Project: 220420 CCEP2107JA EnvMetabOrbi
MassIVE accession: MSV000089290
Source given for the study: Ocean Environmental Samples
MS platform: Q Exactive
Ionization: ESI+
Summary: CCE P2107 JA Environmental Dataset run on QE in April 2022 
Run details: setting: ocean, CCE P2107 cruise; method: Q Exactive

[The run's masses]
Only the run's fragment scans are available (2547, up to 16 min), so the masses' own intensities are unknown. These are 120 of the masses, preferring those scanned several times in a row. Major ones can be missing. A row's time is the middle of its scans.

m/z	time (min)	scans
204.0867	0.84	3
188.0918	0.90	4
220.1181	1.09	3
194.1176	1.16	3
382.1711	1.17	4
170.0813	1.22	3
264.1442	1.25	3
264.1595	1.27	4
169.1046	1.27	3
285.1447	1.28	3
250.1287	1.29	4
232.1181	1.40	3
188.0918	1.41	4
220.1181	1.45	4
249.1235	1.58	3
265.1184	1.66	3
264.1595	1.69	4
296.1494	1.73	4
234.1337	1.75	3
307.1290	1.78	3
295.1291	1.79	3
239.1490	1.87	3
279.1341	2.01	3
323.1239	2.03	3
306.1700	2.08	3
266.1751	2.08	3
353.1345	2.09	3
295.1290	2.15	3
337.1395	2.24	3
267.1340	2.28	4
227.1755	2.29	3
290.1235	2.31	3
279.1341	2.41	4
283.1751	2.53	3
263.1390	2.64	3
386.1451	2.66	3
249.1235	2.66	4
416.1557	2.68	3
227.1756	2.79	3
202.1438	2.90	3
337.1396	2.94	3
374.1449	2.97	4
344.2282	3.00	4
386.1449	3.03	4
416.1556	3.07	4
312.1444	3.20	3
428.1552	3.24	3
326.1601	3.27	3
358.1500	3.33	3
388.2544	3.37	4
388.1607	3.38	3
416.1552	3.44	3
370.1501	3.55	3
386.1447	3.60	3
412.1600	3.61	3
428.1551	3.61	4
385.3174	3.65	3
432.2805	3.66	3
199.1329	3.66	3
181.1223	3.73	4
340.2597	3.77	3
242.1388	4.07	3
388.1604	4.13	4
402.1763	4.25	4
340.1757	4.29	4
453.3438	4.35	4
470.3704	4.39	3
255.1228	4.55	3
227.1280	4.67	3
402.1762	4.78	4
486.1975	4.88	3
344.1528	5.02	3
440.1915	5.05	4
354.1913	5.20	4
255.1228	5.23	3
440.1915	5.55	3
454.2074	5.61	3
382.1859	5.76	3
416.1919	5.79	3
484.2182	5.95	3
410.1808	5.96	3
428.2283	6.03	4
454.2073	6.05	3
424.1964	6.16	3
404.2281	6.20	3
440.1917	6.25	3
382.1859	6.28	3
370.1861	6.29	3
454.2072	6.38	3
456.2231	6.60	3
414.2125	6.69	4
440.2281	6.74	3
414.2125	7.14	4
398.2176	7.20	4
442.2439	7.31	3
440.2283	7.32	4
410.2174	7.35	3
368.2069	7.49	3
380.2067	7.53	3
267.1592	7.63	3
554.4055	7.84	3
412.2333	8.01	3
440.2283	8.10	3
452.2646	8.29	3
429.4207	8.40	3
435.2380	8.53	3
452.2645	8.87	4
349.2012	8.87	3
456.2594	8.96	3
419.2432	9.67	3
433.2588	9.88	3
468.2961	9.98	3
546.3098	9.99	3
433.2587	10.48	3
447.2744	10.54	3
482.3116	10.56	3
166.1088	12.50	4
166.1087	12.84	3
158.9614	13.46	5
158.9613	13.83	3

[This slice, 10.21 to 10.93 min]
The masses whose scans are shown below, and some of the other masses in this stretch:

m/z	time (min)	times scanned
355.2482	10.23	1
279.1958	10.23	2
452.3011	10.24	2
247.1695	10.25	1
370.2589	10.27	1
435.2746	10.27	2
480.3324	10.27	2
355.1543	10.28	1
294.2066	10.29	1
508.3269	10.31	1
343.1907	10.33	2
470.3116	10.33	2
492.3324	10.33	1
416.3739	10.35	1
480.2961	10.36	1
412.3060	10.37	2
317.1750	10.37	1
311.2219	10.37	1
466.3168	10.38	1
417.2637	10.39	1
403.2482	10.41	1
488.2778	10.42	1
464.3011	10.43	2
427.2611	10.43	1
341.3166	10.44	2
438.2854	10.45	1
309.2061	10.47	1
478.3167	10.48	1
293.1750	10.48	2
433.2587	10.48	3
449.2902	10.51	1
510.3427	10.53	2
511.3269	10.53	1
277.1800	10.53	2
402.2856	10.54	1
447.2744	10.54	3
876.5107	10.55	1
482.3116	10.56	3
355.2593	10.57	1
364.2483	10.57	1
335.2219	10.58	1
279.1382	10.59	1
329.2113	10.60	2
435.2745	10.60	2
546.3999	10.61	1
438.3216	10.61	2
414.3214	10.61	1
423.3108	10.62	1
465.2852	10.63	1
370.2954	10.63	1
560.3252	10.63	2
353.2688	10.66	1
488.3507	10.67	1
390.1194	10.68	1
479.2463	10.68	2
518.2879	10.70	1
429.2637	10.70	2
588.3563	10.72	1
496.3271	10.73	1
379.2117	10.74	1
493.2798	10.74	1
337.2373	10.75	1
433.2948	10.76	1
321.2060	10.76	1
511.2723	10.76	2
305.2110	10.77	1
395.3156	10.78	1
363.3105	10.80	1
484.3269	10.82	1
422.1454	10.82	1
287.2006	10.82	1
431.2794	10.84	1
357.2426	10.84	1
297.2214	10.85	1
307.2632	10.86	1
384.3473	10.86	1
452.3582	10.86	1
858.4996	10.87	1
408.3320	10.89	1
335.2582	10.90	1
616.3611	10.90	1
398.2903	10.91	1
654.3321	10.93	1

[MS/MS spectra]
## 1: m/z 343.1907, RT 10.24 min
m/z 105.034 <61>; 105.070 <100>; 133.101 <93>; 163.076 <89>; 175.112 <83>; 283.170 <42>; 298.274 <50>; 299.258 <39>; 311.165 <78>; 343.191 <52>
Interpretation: Ion formula C21H27O4+; adduct and structure open.
Structure candidates, most likely first: Cinerin ii, CC=CCC1=C(C)C(OC(=O)C2C(C=C(C)C(=O)OC)C2(C)C)CC1=O as [M+H-H2O]+, p=45%; C=C(C)C1CCC2=CC(OC2=O)C(C(=C)C)c2cc(C)c(o2)C1OC as [M+H]+, p=19%; C=C(C)C1CCC2=CC(CC(C)=Cc3cc(C)c(o3)C1OC)OC2=O as [M+H]+, p=5%; COC(=O)C(C)=CC=CC(C)=CC=CC=C(C)C=CC=C(C)C(=O)O as [M+H]+, p=5%; something else, p=26%
Peak formulas, by exact mass: 105.034 = C7H5O+; 105.070 = C8H9+; 163.076 = C10H11O2+ (C11H16O2 lost); 175.112 = C12H15O+ (C9H12O3 lost); 283.170 = C19H23O2+ (C2H4O2 lost); 311.165 = C20H23O3+ (CH4O lost); 343.191 = precursor

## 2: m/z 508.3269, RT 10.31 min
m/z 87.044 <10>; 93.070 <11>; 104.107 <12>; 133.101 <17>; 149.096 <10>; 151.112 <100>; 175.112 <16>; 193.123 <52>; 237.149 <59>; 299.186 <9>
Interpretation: Ion formula C28H46NO7+; adduct and structure open.
Peak formulas, by exact mass: 87.044 = C4H7O2+; 93.070 = C7H9+; 151.112 = C10H15O+; 175.112 = C12H15O+; 193.123 = C12H17O2+; 237.149 = C14H21O3+; 299.186 = C16H27O5+

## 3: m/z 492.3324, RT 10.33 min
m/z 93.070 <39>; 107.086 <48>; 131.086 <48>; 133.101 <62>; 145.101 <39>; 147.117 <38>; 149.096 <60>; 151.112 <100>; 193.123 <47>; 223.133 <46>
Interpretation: Ion C28H46NO6+, likely [M+NH4]+ of C28H42O6; structure open.
Structure candidates for C28H42O6 [M+NH4]+, most likely first: Ambruticin, CCC1OC(C(C)=CC(C)C=CC2C(C)C2C=CC2OC(CC(=O)O)CC(O)C2O)CC=C1C, p=10%; something else, p=90%
Peak formulas, by exact mass: 93.070 = C7H9+; 107.086 = C8H11+; 147.117 = C11H15+; 151.112 = C10H15O+; 193.123 = C12H17O2+; 223.133 = C13H19O3+

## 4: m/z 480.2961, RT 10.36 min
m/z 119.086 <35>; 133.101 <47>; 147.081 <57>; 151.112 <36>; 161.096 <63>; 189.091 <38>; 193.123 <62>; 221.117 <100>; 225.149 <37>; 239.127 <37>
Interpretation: Ion C26H42NO7+, likely [M+NH4]+ of C26H38O7; structure open.
Peak formulas, by exact mass: 119.086 = C9H11+; 147.081 = C10H11O+; 151.112 = C10H15O+; 161.096 = C11H13O+; 189.091 = C12H13O2+; 193.123 = C12H17O2+; 221.117 = C13H17O3+; 225.149 = C13H21O3+; 239.127 = C13H19O4+

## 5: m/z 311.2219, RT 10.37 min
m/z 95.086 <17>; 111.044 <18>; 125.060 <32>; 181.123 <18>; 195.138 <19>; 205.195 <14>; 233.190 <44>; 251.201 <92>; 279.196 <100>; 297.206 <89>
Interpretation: Ion formula C18H31O4+; adduct and structure open.
Peak formulas, by exact mass: 95.086 = C7H11+; 111.044 = C6H7O2+; 125.060 = C7H9O2+ (C11H22O2 lost); 181.123 = C11H17O2+ (C7H14O2 lost); 195.138 = C12H19O2+ (C6H12O2 lost); 205.195 = C15H25+ (C3H6O4 lost); 233.190 = C16H25O+ (C2H6O3 lost); 251.201 = C16H27O2+ (C2H4O2 lost); 279.196 = C17H27O3+ (CH4O lost); 297.206 = C17H29O4+ (CH2 lost)

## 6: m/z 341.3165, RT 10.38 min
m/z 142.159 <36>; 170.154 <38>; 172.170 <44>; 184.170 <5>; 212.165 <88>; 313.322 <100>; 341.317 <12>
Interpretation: Ion C20H41N2O2+, likely [M+H]+ of C20H40N2O2; structure open.
Peak formulas, by exact mass: 142.159 = C9H20N+ (C11H21NO2 lost); 170.154 = C10H20NO+ (C10H21NO lost); 172.170 = C10H22NO+ (C10H19NO lost); 184.170 = C11H22NO+ (C9H19NO lost); 212.165 = C12H22NO2+ (C8H19N lost); 313.322 = C19H41N2O+ (CO lost); 341.317 = precursor

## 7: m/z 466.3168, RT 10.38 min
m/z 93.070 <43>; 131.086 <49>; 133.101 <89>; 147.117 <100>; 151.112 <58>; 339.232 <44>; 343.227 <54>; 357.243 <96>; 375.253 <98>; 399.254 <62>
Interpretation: Ion C26H44NO6+, likely [M+NH4]+ of C26H40O6; structure open.
Peak formulas, by exact mass: 93.070 = C7H9+; 147.117 = C11H15+; 151.112 = C10H15O+; 339.232 = C23H31O2+; 357.243 = C23H33O3+; 375.253 = C23H35O4+ (C3H9NO2 lost); 399.254 = C25H35O4+

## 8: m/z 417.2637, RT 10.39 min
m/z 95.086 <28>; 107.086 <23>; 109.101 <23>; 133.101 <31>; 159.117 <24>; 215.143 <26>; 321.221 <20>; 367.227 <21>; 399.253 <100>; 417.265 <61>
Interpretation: Ion formula C25H37O5+; adduct and structure open.
Peak formulas, by exact mass: 95.086 = C7H11+; 107.086 = C8H11+; 109.101 = C8H13+; 159.117 = C12H15+; 215.143 = C15H19O+; 321.221 = C23H29O+; 367.227 = C24H31O3+; 399.253 = C25H35O4+ (H2O lost); 417.265 = precursor

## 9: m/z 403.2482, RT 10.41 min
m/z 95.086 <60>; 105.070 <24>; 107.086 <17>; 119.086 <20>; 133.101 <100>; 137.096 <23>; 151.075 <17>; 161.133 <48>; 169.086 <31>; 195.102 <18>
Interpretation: Ion formula C24H35O5+; adduct and structure open.
Peak formulas, by exact mass: 95.086 = C7H11+; 105.070 = C8H9+; 107.086 = C8H11+; 119.086 = C9H11+; 137.096 = C9H13O+; 151.075 = C9H11O2+; 161.133 = C12H17+; 169.086 = C9H13O3+; 195.102 = C11H15O3+

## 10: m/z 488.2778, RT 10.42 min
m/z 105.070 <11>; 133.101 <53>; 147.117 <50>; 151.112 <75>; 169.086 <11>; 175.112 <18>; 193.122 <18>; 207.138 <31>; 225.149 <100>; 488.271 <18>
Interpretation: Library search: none. Ranked ion formulas (unconfirmed): C24H43NO7P+ 0.32. Fragments with one fitting formula: 169.086 C9H13O3+, 151.112 C10H15O+, 147.117 C11H15+, 105.070 C8H9+.

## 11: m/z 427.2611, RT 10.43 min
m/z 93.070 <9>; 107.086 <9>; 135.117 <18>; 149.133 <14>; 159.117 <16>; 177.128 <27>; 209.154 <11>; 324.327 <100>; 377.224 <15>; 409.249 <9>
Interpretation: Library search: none. No confident formula. Fragments with one fitting formula: 159.117 C12H15+, 149.133 C11H17+, 135.117 C10H15+, 107.086 C8H11+, 93.070 C7H9+.

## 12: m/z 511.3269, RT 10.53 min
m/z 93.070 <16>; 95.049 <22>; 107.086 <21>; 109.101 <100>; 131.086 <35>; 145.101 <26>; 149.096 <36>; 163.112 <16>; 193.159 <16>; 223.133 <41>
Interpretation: Ion C28H47O8+, likely [M+H]+ of C28H46O8; structure open.
Peak formulas, by exact mass: 93.070 = C7H9+; 95.049 = C6H7O+; 107.086 = C8H11+; 109.101 = C8H13+; 163.112 = C11H15O+; 193.159 = C13H21O+; 223.133 = C13H19O3+

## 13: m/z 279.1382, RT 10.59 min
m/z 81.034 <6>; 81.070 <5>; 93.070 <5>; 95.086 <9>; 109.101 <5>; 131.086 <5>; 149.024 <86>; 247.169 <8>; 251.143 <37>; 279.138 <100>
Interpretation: Ion formula probably C19H19O2+.

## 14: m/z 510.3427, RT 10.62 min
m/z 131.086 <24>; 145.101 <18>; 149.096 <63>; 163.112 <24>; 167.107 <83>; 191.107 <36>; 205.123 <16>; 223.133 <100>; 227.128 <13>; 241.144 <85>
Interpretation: Ion C28H48NO7+, likely [M+NH4]+ of C28H44O7; structure open.
Peak formulas, by exact mass: 163.112 = C11H15O+; 167.107 = C10H15O2+; 191.107 = C12H15O2+; 205.123 = C13H17O2+; 223.133 = C13H19O3+; 227.128 = C12H19O4+; 241.144 = C13H21O4+

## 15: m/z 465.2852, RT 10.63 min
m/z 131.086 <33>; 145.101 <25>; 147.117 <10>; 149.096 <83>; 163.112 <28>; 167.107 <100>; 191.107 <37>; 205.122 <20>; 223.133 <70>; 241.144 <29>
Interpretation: Ion formula C26H41O7+; adduct and structure open.
Peak formulas, by exact mass: 147.117 = C11H15+; 163.112 = C11H15O+; 167.107 = C10H15O2+; 191.107 = C12H15O2+; 205.122 = C13H17O2+; 223.133 = C13H19O3+; 241.144 = C13H21O4+

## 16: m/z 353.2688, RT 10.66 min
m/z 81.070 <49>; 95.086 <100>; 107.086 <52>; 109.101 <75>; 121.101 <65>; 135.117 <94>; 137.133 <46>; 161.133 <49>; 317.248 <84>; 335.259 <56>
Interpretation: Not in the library, but it fragments like FA 20:3;O2 offset by +14.0157 = +CH2. 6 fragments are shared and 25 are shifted. So [M+H]+ of C21H36O4. Treat the relationship as a lead only.
Peak formulas, by exact mass: 81.070 = C6H9+; 95.086 = C7H11+; 107.086 = C8H11+; 109.101 = C8H13+; 121.101 = C9H13+; 135.117 = C10H15+; 137.133 = C10H17+; 161.133 = C12H17+ (C9H20O4 lost); 317.248 = C21H33O2+ (2 H2O lost)

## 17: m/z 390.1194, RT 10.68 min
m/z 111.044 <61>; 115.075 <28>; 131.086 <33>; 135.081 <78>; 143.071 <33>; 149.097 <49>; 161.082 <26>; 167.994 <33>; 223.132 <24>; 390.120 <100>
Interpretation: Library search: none. Ranked ion formulas (unconfirmed): C20H24NO3S2+ 0.27; C19H20NO8+ 0.15. Fragments with one fitting formula: 143.071 C7H11O3+, 135.081 C9H11O+, 115.075 C6H11O2+, 111.044 C6H7O2+.

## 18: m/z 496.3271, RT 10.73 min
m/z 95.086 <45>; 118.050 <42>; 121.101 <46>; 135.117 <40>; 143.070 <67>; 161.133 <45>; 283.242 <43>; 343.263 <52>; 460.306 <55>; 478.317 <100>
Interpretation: Ion formula C27H46NO7+; adduct and structure open.
Peak formulas, by exact mass: 95.086 = C7H11+; 118.050 = C4H8NO3+; 121.101 = C9H13+; 135.117 = C10H15+; 143.070 = C7H11O3+; 161.133 = C12H17+; 283.242 = C21H31+; 343.263 = C23H35O2+ (C4H11NO5 lost); 460.306 = C27H42NO5+ (2 H2O lost); 478.317 = C27H44NO6+ (H2O lost)

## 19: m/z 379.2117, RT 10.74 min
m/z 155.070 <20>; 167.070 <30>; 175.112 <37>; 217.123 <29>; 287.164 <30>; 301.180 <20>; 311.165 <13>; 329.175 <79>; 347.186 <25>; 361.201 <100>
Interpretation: Ion formula C21H31O6+; adduct and structure open.
Peak formulas, by exact mass: 155.070 = C8H11O3+; 167.070 = C9H11O3+; 175.112 = C12H15O+; 217.123 = C14H17O2+ (C7H14O4 lost); 287.164 = C18H23O3+ (C3H8O3 lost); 301.180 = C19H25O3+ (C2H6O3 lost); 311.165 = C20H23O3+; 329.175 = C20H25O4+; 347.186 = C20H27O5+ (CH4O lost); 361.201 = C21H29O5+ (H2O lost)

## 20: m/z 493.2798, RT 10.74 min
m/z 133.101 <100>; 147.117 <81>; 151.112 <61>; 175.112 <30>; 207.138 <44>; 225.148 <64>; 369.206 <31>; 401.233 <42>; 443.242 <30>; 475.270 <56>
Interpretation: Ion C27H41O8+, likely [M+H]+ of C27H40O8; structure open.
Peak formulas, by exact mass: 147.117 = C11H15+; 151.112 = C10H15O+; 175.112 = C12H15O+; 207.138 = C13H19O2+; 225.148 = C13H21O3+; 401.233 = C24H33O5+ (C3H8O3 lost); 443.242 = C26H35O6+; 475.270 = C27H39O7+ (H2O lost)

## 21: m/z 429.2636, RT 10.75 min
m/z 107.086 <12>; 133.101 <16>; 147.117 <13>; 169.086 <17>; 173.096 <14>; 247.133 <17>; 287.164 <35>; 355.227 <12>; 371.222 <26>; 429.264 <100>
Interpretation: Ion formula C26H37O5+; adduct and structure open.
Peak formulas, by exact mass: 107.086 = C8H11+; 147.117 = C11H15+; 169.086 = C9H13O3+; 173.096 = C12H13O+; 247.133 = C15H19O3+ (C11H18O2 lost); 287.164 = C18H23O3+ (C8H14O2 lost); 355.227 = C23H31O3+ (C3H6O2 lost); 371.222 = C23H31O4+ (C3H6O lost); 429.264 = precursor

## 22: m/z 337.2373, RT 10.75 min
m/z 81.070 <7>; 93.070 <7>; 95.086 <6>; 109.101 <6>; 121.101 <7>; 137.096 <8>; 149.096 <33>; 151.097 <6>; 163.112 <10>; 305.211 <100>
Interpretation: Ion formula C20H33O4+; adduct and structure open.
Peak formulas, by exact mass: 81.070 = C6H9+; 93.070 = C7H9+; 95.086 = C7H11+; 109.101 = C8H13+; 121.101 = C9H13+; 137.096 = C9H13O+; 151.097 = C6H15O4+ (C14H18 lost); 163.112 = C11H15O+ (C9H18O3 lost); 305.211 = C19H29O3+ (CH4O lost)

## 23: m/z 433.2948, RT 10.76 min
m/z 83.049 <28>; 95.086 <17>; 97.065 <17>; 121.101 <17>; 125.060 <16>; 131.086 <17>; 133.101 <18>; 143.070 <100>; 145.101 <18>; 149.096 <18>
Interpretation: Ion formula C26H41O5+; adduct and structure open.
Peak formulas, by exact mass: 83.049 = C5H7O+; 95.086 = C7H11+; 97.065 = C6H9O+; 121.101 = C9H13+; 125.060 = C7H9O2+; 143.070 = C7H11O3+

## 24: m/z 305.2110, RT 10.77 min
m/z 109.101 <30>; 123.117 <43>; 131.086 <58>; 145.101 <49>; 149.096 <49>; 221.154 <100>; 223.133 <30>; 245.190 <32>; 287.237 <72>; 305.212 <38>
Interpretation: Ion formula C19H29O3+; adduct and structure open.
Peak formulas, by exact mass: 109.101 = C8H13+ (C11H16O3 lost); 123.117 = C9H15+ (C10H14O3 lost); 221.154 = C14H21O2+ (C5H8O lost); 223.133 = C13H19O3+ (C6H10 lost); 245.190 = C17H25O+ (C2H4O2 lost); 305.212 = precursor

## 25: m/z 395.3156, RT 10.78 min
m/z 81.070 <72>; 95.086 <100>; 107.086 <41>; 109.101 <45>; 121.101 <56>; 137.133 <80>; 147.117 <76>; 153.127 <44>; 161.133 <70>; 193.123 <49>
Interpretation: Ion C24H43O4+, likely [M+H]+ of C24H42O4; structure open.
Peak formulas, by exact mass: 81.070 = C6H9+; 95.086 = C7H11+; 107.086 = C8H11+; 109.101 = C8H13+; 121.101 = C9H13+; 137.133 = C10H17+; 147.117 = C11H15+; 153.127 = C10H17O+; 161.133 = C12H17+; 193.123 = C12H17O2+

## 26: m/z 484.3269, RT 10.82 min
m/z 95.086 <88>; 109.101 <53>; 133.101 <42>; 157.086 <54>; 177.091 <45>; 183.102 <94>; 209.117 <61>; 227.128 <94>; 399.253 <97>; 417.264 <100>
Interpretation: Ion C26H46NO7+, likely [M+NH4]+ of C26H42O7; structure open.
Peak formulas, by exact mass: 95.086 = C7H11+; 109.101 = C8H13+; 157.086 = C8H13O3+; 177.091 = C11H13O2+; 183.102 = C10H15O3+; 209.117 = C12H17O3+; 227.128 = C12H19O4+; 399.253 = C25H35O4+; 417.264 = C25H37O5+

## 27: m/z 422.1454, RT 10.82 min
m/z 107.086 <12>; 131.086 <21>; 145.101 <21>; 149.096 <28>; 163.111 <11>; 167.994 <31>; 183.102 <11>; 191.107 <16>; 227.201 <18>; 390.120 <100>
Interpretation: Ion formula probably C21H28NO4S2+.
Peak formulas, by exact mass: 107.086 = C8H11+; 163.111 = C11H15O+; 167.994 = C7H6NS2+; 183.102 = C10H15O3+; 191.107 = C12H15O2+; 390.120 = C20H24NO3S2+ (CH4O lost)

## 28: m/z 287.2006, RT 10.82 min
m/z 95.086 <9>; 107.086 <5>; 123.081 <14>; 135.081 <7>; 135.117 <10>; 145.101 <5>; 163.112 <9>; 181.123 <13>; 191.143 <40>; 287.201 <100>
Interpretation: Ion formula C19H27O2+; adduct and structure open.
Peak formulas, by exact mass: 95.086 = C7H11+ (C12H16O2 lost); 107.086 = C8H11+ (C11H16O2 lost); 123.081 = C8H11O+ (C11H16O lost); 135.081 = C9H11O+ (C10H16O lost); 135.117 = C10H15+ (C9H12O2 lost); 163.112 = C11H15O+ (C8H12O lost); 181.123 = C11H17O2+ (C8H10 lost); 191.143 = C13H19O+ (C6H8O lost); 287.201 = precursor

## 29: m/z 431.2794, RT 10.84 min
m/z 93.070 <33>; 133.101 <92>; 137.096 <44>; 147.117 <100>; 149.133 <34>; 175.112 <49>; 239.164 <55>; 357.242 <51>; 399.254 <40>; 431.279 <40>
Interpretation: Ion formula C26H39O5+; adduct and structure open.
Peak formulas, by exact mass: 93.070 = C7H9+; 137.096 = C9H13O+; 147.117 = C11H15+; 149.133 = C11H17+; 175.112 = C12H15O+; 239.164 = C14H23O3+ (C12H16O2 lost); 357.242 = C23H33O3+ (C3H6O2 lost); 399.254 = C25H35O4+ (CH4O lost); 431.279 = precursor

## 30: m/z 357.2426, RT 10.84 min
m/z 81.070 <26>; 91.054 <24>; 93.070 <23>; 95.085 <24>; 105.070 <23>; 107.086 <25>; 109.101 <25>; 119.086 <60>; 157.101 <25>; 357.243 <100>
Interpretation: Ion formula C23H33O3+; adduct and structure open.
Peak formulas, by exact mass: 81.070 = C6H9+; 91.054 = C7H7+; 93.070 = C7H9+; 95.085 = C7H11+; 105.070 = C8H9+; 107.086 = C8H11+; 109.101 = C8H13+; 119.086 = C9H11+; 157.101 = C12H13+; 357.243 = precursor

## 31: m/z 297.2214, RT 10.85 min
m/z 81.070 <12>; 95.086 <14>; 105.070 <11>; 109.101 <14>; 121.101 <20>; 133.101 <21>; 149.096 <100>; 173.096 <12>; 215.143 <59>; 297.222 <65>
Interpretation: Ion formula C21H29O+; adduct and structure open.
Peak formulas, by exact mass: 81.070 = C6H9+; 95.086 = C7H11+; 105.070 = C8H9+ (C13H20O lost); 109.101 = C8H13+ (C13H16O lost); 121.101 = C9H13+ (C12H16O lost); 173.096 = C12H13O+ (C9H16 lost); 215.143 = C15H19O+ (C6H10 lost); 297.222 = precursor

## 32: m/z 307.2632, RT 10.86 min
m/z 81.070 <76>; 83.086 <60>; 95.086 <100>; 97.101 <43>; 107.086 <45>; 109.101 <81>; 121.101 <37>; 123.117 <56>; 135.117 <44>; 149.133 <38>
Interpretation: Ion formula C20H35O2+; adduct and structure open.
Peak formulas, by exact mass: 81.070 = C6H9+; 83.086 = C6H11+; 95.086 = C7H11+; 97.101 = C7H13+; 107.086 = C8H11+; 109.101 = C8H13+ (C12H22O2 lost); 121.101 = C9H13+ (C11H22O2 lost); 123.117 = C9H15+ (C11H20O2 lost); 135.117 = C10H15+ (C10H20O2 lost); 149.133 = C11H17+ (C9H18O2 lost)

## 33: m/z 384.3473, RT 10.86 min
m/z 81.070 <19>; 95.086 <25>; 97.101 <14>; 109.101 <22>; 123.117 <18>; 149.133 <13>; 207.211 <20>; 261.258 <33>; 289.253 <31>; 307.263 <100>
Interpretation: Ion C23H46NO3+, likely [M+NH4]+ of C23H42O3; structure open.
Peak formulas, by exact mass: 81.070 = C6H9+; 95.086 = C7H11+; 97.101 = C7H13+; 109.101 = C8H13+; 123.117 = C9H15+; 149.133 = C11H17+; 207.211 = C15H27+ (C8H19NO3 lost); 289.253 = C20H33O+; 307.263 = C20H35O2+

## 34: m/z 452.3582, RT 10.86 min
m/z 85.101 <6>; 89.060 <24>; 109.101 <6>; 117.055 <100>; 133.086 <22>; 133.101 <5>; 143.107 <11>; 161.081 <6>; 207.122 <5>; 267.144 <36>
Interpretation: Ion C23H50NO7+, likely [M+NH4]+ of C23H46O7; structure open.
Structure candidates for C23H46O7 [M+NH4]+, most likely first: CCCCCCCCCCCCOCCOCCOCCOCCOCC(=O)OC, p=18%; something else, p=82%
Peak formulas, by exact mass: 85.101 = C6H13+; 89.060 = C4H9O2+; 109.101 = C8H13+; 117.055 = C5H9O3+; 143.107 = C8H15O2+; 161.081 = C7H13O4+; 267.144 = C11H23O7+ (C12H27N lost)

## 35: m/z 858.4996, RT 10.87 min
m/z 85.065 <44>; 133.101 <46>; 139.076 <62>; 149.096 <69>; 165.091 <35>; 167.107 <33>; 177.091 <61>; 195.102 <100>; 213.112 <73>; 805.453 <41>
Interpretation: Ion C47H72NO13+, likely [M+NH4]+ of C47H68O13; structure open.
Peak formulas, by exact mass: 85.065 = C5H9O+; 139.076 = C8H11O2+; 165.091 = C10H13O2+; 167.107 = C10H15O2+; 177.091 = C11H13O2+; 195.102 = C11H15O3+; 213.112 = C11H17O4+; 805.453 = C47H65O11+ (2 H2O + NH3 lost)

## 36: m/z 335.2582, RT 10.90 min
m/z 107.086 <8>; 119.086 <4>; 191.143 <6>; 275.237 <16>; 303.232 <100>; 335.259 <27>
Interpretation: Ion formula C21H35O3+; adduct and structure open.
Peak formulas, by exact mass: 107.086 = C8H11+; 119.086 = C9H11+; 191.143 = C13H19O+ (C8H16O2 lost); 275.237 = C19H31O+ (C2H4O2 lost); 303.232 = C20H31O2+ (CH4O lost); 335.259 = precursor

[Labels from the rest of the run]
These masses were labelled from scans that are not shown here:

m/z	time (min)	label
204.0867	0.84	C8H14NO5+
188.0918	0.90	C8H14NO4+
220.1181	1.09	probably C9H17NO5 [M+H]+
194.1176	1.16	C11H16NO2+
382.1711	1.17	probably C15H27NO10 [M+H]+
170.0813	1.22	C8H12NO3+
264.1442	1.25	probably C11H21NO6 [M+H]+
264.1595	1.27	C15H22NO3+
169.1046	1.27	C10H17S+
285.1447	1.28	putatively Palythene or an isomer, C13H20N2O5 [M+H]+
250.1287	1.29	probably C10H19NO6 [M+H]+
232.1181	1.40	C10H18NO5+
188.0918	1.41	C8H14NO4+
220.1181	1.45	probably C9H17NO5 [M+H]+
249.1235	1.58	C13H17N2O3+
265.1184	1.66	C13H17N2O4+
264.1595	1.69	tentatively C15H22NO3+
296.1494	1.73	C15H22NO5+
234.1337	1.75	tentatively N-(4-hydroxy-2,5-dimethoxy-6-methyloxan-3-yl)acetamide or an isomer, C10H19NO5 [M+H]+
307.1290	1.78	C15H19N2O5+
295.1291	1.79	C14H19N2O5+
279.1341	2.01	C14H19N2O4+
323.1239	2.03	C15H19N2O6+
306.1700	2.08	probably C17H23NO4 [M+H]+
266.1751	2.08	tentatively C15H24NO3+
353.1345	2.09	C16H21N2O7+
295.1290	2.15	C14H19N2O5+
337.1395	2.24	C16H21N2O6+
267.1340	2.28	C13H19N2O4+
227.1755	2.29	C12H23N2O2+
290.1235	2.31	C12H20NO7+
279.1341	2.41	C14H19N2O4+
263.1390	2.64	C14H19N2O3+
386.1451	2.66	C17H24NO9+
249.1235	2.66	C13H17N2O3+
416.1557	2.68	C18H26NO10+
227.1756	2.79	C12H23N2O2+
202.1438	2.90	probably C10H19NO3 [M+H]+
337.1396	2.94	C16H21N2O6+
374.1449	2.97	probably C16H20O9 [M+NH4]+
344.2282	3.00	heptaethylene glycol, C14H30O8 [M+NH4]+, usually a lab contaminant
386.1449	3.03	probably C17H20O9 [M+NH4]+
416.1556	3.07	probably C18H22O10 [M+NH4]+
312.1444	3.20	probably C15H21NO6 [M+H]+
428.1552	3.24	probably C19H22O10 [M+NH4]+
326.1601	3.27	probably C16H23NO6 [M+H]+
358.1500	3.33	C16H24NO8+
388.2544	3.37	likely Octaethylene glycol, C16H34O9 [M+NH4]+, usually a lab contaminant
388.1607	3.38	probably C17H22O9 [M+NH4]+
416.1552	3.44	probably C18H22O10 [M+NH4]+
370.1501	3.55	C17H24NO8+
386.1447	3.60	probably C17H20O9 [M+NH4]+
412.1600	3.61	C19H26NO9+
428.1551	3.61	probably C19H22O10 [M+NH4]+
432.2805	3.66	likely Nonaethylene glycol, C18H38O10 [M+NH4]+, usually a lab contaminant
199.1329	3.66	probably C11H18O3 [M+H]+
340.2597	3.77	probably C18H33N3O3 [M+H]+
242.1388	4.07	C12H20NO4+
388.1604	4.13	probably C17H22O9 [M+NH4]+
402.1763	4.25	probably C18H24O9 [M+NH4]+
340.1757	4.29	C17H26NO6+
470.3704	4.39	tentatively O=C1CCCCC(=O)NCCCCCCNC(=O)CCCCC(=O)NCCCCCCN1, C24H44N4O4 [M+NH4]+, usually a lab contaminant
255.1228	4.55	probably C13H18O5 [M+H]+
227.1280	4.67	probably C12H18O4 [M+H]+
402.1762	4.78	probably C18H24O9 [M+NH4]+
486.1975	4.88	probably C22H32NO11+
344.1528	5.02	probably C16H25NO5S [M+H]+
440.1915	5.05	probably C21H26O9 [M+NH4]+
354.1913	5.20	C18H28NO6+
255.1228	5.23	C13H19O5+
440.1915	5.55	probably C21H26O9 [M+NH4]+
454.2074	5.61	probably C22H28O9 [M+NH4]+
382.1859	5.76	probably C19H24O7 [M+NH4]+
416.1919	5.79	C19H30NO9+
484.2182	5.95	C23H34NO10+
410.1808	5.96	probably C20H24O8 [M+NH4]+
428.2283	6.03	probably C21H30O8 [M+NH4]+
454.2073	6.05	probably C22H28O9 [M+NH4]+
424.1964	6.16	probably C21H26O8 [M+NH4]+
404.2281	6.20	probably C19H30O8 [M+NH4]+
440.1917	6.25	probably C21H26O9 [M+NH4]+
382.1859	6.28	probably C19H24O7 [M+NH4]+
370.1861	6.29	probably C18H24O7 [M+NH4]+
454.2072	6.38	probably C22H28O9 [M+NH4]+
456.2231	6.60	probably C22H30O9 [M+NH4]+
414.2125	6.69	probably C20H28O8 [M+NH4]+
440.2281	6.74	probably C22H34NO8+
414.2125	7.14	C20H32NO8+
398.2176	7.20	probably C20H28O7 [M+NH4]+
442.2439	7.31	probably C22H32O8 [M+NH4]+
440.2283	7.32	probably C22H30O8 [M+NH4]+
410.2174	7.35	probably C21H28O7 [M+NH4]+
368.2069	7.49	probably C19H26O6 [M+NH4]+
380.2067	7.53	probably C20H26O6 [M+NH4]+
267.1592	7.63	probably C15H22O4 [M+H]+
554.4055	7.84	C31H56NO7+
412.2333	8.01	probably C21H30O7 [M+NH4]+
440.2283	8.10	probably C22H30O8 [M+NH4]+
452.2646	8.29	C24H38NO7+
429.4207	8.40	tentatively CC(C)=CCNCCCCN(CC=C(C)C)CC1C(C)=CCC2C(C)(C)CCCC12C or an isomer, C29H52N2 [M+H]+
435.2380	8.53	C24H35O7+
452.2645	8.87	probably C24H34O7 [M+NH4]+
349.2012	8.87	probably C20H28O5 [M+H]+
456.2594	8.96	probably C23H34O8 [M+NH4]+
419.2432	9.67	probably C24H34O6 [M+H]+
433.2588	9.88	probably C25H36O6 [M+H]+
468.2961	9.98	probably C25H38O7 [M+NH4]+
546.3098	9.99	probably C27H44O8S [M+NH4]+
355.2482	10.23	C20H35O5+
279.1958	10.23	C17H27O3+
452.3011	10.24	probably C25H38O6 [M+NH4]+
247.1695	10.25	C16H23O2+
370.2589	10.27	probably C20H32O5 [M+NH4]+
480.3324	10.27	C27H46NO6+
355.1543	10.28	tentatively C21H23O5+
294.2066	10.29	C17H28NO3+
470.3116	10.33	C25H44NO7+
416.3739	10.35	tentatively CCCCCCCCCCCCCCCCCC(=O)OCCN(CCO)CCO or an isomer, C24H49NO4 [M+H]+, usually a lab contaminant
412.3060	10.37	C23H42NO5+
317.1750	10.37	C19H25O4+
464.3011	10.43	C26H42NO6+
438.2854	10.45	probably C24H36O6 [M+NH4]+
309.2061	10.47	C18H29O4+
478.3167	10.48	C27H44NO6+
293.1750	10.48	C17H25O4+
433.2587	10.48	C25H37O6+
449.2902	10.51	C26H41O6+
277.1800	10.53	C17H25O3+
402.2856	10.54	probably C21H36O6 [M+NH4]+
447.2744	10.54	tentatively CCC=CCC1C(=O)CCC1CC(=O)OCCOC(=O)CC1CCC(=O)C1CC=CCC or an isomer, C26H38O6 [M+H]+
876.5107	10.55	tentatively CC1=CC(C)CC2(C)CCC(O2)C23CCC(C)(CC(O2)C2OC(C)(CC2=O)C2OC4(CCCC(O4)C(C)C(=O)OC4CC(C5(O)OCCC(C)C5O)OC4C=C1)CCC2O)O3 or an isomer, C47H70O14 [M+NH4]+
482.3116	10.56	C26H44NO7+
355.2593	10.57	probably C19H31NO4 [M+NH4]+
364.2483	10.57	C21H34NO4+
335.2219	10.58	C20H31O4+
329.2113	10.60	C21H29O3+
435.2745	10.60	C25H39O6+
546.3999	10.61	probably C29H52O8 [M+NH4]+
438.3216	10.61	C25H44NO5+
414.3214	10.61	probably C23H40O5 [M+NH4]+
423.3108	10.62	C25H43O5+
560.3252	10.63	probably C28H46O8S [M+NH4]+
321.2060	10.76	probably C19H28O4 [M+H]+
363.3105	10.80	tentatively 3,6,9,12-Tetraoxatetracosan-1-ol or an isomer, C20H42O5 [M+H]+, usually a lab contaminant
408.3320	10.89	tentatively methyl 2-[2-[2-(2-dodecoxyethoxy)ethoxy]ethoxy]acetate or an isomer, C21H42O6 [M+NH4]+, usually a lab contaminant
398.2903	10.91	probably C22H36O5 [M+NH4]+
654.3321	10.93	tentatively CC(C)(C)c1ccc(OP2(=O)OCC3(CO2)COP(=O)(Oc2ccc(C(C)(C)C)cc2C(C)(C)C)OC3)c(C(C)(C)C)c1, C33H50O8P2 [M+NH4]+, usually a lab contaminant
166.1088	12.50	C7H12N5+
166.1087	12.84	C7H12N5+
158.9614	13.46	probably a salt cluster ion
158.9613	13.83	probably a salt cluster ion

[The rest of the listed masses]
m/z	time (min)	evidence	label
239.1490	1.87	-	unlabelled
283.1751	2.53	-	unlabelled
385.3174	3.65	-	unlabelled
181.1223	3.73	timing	probably [M+H-H2O]+ of the molecule that gives 199.1329 (C11H18O3)
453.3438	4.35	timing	probably [M+H]+ of the molecule that gives 470.3704 (tentatively O=C1CCCCC(=O)NCCCCCCNC(=O)CCCCC(=O)NCCCCCCN1), usually a lab contaminant
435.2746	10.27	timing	probably [M+H]+ of the molecule that gives 452.3011 (C25H38O6)
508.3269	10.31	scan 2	C28H46NO7+
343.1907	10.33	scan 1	C21H27O4+
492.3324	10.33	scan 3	probably C28H42O6 [M+NH4]+
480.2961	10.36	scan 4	probably C26H38O7 [M+NH4]+
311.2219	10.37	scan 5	C18H31O4+
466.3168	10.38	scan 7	probably C26H40O6 [M+NH4]+
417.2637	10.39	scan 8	C25H37O5+
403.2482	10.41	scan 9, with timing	probably [M+H-H2O]+ of the molecule that gives 438.2854 (C24H36O6)
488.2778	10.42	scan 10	unlabelled
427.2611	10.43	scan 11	unlabelled
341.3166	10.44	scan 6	probably C20H40N2O2 [M+H]+
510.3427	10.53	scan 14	probably C28H44O7 [M+NH4]+
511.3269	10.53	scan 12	probably C28H46O8 [M+H]+
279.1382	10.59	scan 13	tentatively C19H19O2+
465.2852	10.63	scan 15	C26H41O7+
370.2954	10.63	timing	probably [M+NH4]+ of the molecule that gives 353.2688 (C21H36O4)
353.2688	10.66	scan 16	probably C21H36O4 [M+H]+
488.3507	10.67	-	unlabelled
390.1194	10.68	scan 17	unlabelled
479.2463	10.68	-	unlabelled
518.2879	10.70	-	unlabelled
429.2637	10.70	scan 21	C26H37O5+
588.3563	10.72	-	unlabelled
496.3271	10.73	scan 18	C27H46NO7+
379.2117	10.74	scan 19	C21H31O6+
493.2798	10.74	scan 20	probably C27H40O8 [M+H]+
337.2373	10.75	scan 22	C20H33O4+
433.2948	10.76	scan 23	C26H41O5+
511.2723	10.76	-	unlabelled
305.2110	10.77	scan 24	C19H29O3+
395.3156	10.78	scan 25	probably C24H42O4 [M+H]+
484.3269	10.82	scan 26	probably C26H42O7 [M+NH4]+
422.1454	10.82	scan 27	tentatively C21H28NO4S2+
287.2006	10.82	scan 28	C19H27O2+
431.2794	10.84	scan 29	C26H39O5+
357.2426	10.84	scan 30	C23H33O3+
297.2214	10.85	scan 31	C21H29O+
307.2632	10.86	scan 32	C20H35O2+
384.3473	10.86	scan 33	probably C23H42O3 [M+NH4]+
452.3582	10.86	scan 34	probably C23H46O7 [M+NH4]+
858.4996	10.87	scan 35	probably C47H68O13 [M+NH4]+
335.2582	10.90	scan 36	C21H35O3+
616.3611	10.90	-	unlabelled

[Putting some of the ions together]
- At 3.66 min, 2 masses probably come from one molecule, C11H18O3: 199.1329 [M+H]+ and 181.1223 [M+H-H2O]+.
- At 4.39 min, 2 masses probably come from one molecule, tentatively O=C1CCCCC(=O)NCCCCCCNC(=O)CCCCC(=O)NCCCCCCN1 (C24H44N4O4), usually a lab contaminant: 470.3704 [M+NH4]+ and 453.3438 [M+H]+.
- At 10.24 min, 2 masses probably come from one molecule, C25H38O6: 452.3011 [M+NH4]+ and 435.2746 [M+H]+.
- At 10.45 min, 2 masses probably come from one molecule, C24H36O6: 438.2854 [M+NH4]+ and 403.2482 [M+H-H2O]+.
- At 10.66 min, 2 masses probably come from one molecule, C21H36O4: 353.2688 [M+H]+ and 370.2954 [M+NH4]+.